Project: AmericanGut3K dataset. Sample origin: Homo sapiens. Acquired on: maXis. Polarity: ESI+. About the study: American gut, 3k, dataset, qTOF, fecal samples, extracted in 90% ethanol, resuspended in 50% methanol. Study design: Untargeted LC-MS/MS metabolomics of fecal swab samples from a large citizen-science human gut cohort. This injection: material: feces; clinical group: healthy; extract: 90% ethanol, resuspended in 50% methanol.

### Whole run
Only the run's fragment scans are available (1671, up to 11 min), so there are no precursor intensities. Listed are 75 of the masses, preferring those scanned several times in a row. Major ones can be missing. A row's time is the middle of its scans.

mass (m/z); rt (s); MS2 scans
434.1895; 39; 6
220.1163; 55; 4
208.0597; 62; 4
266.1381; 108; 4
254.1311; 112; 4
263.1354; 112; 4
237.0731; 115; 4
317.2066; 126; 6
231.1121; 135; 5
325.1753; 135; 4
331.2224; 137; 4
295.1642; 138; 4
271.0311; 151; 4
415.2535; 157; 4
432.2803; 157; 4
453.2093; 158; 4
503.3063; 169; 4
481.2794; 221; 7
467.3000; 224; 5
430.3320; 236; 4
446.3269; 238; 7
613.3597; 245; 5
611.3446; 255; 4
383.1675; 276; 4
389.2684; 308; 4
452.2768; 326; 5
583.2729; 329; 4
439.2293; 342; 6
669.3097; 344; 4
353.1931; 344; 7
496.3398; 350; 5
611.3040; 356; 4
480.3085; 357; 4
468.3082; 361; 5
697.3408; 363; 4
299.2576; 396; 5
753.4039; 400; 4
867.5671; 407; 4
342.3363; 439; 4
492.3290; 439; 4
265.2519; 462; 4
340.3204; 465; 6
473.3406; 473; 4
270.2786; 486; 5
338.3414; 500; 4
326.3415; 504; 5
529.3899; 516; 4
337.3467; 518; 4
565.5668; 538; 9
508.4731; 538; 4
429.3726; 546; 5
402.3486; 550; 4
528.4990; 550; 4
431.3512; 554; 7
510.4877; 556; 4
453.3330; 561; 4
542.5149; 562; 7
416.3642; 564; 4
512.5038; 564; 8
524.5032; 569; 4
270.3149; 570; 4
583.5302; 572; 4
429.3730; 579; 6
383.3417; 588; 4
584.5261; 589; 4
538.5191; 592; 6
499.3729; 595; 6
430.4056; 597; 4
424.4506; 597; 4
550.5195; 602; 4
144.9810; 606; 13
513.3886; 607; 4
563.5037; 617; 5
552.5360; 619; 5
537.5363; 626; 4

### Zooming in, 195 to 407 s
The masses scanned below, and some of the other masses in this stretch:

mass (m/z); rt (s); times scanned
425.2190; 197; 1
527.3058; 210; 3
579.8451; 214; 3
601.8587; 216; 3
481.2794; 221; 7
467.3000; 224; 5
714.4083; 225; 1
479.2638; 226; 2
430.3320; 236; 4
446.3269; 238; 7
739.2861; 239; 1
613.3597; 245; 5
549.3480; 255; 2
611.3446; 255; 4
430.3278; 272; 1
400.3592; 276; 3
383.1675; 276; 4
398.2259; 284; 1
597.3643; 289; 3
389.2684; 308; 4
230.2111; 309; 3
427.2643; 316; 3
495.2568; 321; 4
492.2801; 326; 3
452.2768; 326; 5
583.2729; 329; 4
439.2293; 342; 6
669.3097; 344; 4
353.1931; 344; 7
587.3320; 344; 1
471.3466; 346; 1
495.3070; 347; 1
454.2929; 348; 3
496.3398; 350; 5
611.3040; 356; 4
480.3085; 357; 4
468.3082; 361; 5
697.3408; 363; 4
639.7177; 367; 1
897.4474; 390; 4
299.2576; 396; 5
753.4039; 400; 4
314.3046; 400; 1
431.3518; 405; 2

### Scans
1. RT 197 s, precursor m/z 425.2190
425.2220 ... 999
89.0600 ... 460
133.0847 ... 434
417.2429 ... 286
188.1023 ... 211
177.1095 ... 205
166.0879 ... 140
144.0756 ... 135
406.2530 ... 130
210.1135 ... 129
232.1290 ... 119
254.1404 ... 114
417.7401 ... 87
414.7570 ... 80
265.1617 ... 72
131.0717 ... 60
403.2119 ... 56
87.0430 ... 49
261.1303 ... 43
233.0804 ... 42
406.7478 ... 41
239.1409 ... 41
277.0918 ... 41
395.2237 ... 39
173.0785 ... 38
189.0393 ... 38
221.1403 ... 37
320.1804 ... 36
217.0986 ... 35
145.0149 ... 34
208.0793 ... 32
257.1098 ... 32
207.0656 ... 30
Fragments with one fitting formula: 144.0756 C5H10N3O2+, 89.0600 C4H9O2+, 87.0430 C4H7O2+. Often a marker: 89.0600 (polyethylene glycol unit); isomers are possible. Formula: undetermined. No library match.

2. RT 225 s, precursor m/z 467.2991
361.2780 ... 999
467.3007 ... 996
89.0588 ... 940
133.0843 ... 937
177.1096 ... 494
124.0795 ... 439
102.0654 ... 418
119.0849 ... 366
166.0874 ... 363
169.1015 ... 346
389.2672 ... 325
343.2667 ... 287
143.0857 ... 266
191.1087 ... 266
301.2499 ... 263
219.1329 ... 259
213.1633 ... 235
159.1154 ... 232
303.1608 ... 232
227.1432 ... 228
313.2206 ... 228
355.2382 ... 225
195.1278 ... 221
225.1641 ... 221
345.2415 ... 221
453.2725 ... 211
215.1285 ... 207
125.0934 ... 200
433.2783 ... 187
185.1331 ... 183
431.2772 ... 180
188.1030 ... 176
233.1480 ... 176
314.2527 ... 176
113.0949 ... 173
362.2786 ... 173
Tentative composition C26H43O7+. This scan alone may not settle the call.

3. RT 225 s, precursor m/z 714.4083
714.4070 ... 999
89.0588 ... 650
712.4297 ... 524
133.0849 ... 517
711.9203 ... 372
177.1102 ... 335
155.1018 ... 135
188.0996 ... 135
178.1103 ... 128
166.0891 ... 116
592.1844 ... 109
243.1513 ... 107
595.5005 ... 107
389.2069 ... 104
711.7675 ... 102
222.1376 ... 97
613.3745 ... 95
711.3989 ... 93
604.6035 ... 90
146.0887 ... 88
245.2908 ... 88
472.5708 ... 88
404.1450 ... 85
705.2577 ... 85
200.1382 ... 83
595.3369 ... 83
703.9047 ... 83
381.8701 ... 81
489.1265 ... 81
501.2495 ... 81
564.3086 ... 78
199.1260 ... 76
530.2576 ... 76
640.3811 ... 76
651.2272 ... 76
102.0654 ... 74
Fragments with one fitting formula: 102.0654 C3H8N3O+, 89.0588 C4H9O2+. Often a marker: 89.0588 (polyethylene glycol unit); isomers are possible. Formula: undetermined. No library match.

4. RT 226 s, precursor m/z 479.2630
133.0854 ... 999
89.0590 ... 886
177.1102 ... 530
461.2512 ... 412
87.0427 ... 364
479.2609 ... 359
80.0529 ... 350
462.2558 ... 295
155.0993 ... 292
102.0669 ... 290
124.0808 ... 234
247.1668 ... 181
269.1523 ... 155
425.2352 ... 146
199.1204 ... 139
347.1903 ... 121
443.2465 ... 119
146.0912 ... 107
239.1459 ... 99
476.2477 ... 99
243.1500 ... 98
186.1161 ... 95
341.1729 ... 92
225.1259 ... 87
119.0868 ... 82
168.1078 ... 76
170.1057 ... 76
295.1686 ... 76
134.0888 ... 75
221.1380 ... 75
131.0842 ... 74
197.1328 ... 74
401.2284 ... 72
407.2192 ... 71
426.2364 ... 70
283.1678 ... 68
Composition C26H39O8+; not identified further. This scan alone may not settle the call.

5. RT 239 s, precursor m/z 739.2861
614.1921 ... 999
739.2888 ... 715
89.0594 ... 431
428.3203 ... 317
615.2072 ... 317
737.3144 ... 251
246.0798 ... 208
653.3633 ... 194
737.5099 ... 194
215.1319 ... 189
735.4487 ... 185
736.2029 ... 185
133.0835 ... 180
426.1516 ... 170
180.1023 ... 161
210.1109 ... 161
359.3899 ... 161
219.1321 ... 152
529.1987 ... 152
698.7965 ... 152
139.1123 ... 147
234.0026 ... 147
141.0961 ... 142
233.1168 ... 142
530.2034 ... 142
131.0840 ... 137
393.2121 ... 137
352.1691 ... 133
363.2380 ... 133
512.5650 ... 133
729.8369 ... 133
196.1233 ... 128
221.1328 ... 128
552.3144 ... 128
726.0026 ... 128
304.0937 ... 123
Fragments with one fitting formula: 139.1123 C9H15O+, 89.0594 C4H9O2+. Often a marker: 89.0594 (polyethylene glycol unit); isomers are possible. Formula: undetermined. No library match.

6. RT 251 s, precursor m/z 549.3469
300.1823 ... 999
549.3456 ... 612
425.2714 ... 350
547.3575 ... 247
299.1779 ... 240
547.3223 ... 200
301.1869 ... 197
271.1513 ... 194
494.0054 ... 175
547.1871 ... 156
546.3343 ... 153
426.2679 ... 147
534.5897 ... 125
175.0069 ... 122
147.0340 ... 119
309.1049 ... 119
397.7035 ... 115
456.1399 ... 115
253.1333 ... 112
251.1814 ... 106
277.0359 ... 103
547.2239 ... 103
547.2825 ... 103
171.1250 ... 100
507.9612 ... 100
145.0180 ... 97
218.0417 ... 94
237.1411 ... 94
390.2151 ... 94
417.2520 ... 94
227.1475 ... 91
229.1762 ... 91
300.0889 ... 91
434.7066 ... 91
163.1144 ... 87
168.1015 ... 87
Tentative composition C32H45N4O4+. This scan alone may not settle the call.

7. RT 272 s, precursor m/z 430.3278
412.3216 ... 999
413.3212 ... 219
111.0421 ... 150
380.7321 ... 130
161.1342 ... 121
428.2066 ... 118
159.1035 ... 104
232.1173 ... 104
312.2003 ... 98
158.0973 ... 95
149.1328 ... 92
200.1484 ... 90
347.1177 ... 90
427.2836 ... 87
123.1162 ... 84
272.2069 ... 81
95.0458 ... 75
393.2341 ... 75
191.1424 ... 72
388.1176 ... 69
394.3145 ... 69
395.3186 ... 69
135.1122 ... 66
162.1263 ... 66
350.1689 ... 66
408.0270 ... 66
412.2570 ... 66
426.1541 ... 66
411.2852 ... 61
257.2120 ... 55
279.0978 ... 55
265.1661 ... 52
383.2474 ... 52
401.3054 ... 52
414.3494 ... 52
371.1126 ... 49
Fragments with one fitting formula: 149.1328 C11H17+, 135.1122 C5H15N2O2+, 123.1162 C9H15+. Formula: undetermined. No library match.

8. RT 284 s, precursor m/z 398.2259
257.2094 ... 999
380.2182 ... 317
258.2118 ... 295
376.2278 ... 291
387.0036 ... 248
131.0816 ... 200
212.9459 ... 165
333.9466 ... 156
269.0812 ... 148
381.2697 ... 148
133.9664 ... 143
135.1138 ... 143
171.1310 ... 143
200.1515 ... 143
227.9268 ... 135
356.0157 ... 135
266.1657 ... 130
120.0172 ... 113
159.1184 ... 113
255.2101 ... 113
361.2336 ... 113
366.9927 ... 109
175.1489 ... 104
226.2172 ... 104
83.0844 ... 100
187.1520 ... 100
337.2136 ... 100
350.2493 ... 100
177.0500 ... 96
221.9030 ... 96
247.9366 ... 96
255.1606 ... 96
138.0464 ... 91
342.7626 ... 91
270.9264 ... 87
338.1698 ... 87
Fragments with one fitting formula: 83.0844 C6H11+. Candidate ion formulas, none certain: C19H32N3O6+, score 0.12. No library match.

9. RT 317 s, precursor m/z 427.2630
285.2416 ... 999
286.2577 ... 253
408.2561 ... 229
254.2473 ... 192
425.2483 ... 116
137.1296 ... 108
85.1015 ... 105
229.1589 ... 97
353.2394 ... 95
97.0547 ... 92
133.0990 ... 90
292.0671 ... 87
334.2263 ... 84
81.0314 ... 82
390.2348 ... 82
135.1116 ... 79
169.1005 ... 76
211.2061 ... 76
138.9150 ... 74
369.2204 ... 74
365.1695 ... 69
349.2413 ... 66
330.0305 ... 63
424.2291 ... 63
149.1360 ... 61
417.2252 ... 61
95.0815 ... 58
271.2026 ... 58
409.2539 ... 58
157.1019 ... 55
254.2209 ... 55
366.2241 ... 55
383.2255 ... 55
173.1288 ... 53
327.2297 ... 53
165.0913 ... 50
Fragments with one fitting formula: 169.1005 C13H13+, 135.1116 C5H15N2O2+, 85.1015 C6H13+. Candidate ion formulas, none certain: C22H39N2O4S+, score 0.16. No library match.

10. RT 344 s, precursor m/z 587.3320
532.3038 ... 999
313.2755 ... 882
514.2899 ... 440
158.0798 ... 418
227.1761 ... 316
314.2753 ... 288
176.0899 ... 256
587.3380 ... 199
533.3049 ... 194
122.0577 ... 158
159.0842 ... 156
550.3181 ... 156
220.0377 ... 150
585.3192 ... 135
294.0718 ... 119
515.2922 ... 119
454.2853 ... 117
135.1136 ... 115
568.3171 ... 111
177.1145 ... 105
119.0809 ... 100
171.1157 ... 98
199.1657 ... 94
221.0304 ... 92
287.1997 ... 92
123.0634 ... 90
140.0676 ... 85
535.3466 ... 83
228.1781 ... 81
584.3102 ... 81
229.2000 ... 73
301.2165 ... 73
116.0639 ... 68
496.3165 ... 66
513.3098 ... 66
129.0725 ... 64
Fragments with one fitting formula: 119.0809 C4H11N2O2+. Formula: undetermined. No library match.

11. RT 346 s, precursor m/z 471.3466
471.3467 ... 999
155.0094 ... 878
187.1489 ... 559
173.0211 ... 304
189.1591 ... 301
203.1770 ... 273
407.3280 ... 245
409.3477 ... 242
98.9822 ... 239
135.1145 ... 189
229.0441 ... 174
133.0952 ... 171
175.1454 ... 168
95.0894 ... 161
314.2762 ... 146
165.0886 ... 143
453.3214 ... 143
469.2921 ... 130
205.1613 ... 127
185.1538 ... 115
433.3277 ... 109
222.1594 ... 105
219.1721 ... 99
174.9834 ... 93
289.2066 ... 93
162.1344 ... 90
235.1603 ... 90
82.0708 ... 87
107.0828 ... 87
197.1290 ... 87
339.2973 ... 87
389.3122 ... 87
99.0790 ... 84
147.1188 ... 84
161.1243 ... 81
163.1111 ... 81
Composition C30H47O4+; not identified further. Much of the strong signal is not assigned to this ion.

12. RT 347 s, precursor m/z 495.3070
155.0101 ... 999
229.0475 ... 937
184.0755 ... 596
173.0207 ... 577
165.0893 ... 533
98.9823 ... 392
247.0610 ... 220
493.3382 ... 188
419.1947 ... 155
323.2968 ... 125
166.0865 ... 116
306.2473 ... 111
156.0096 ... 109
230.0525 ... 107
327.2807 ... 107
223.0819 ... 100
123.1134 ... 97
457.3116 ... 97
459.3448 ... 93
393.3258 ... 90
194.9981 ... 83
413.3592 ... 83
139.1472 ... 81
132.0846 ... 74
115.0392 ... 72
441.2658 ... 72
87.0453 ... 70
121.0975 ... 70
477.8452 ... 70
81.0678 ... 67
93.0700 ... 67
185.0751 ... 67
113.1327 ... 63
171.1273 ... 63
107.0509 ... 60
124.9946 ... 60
Fragments with one fitting formula: 139.1472 C10H19+, 115.0392 C5H7O3+, 113.1327 C8H17+, 93.0700 C7H9+. Formula: undetermined. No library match.

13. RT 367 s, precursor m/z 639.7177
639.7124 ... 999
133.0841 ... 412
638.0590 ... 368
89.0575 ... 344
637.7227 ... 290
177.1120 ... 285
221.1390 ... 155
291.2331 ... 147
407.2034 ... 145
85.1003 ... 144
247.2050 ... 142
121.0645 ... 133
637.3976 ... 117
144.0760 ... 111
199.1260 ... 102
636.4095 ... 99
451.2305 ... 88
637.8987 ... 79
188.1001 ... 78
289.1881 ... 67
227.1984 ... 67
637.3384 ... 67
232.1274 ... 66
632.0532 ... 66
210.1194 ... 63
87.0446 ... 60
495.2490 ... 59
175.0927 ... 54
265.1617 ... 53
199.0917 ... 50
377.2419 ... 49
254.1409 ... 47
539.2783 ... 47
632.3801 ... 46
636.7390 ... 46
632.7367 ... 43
Fragments with one fitting formula: 144.0760 C5H10N3O2+, 87.0446 C4H7O2+, 85.1003 C6H13+. Formula: undetermined. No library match.

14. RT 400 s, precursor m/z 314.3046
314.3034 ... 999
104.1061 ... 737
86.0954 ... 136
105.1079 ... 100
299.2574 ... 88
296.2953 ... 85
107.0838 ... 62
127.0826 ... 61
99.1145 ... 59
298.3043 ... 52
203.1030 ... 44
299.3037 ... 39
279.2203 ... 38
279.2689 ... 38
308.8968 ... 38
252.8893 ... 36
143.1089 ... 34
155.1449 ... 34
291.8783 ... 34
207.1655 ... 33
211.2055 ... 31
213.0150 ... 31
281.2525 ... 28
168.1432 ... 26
Likely formula C19H39NO2 ([M+H]+, ion C19H40NO2+).
Possible structures for C19H39NO2 [M+H]+ (probability): 0.11 N-[(2R)-1-hydroxy-3-methylbutan-2-yl]tetradecanamide, CCCCCCCCCCCCCC(=O)NC(CO)C(C)C; 0.89 not listed
Peaks: 314.3034 precursor; 296.2953 C19H38NO+ (loss of H2O); 279.2689 C19H35O+ (loss of H2O + NH3); 211.2055 C14H27O+ (loss of C5H13NO); 104.1061 C5H14NO+; 86.0954 C5H12N+

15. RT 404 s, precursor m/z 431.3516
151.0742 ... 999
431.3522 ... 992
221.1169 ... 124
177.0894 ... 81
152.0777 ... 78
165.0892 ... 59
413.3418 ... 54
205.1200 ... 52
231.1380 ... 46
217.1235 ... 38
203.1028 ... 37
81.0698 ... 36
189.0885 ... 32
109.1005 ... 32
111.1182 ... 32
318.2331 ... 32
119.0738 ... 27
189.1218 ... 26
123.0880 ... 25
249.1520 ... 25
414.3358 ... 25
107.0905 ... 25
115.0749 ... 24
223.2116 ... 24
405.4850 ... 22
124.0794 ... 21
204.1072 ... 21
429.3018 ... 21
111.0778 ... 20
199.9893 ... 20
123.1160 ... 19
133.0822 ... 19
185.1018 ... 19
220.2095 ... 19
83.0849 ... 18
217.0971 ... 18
Composition C28H47O3+; not identified further. This scan alone may not settle the call.
Peaks: 431.3522 precursor; 413.3418 C28H45O2+ (loss of H2O); 231.1380 C15H19O2+; 221.1169 C13H17O3+; 151.0742 C9H11O2+

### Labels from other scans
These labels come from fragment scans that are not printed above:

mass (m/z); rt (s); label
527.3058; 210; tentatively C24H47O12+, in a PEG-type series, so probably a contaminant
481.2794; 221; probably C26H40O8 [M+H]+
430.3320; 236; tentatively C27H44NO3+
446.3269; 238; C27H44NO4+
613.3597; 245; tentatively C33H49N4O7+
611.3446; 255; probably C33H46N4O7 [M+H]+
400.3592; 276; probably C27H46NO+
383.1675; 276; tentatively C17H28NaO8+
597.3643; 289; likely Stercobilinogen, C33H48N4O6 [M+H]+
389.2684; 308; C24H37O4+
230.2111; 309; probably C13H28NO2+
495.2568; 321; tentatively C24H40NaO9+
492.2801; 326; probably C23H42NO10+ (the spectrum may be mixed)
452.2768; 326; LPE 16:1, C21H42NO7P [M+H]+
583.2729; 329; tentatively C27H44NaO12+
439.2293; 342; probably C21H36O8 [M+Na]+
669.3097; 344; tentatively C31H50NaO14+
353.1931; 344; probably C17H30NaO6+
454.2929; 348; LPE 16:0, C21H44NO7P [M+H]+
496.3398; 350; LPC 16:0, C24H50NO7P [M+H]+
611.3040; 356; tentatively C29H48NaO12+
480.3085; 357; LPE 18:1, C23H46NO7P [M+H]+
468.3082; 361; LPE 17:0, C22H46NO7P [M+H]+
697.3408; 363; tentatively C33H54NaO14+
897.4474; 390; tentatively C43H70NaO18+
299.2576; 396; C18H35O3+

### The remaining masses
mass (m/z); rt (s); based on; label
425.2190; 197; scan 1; unknown
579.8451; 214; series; probably an ethoxylated polymer, in a series with steps of C2H4O
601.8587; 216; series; probably an ethoxylated polymer, in a series with steps of C2H4O
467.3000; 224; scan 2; tentatively C26H43O7+
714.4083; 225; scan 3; unknown
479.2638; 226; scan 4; probably C26H39O8+
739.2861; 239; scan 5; unknown
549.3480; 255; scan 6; tentatively C32H45N4O4+
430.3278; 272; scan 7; unknown
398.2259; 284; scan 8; unknown
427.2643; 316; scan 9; unknown
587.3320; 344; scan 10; unknown
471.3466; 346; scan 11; probably C30H47O4+ (the spectrum may be mixed)
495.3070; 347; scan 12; unknown
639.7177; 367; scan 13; unknown
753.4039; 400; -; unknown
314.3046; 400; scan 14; probably C19H39NO2 [M+H]+
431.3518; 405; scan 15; probably C28H47O3+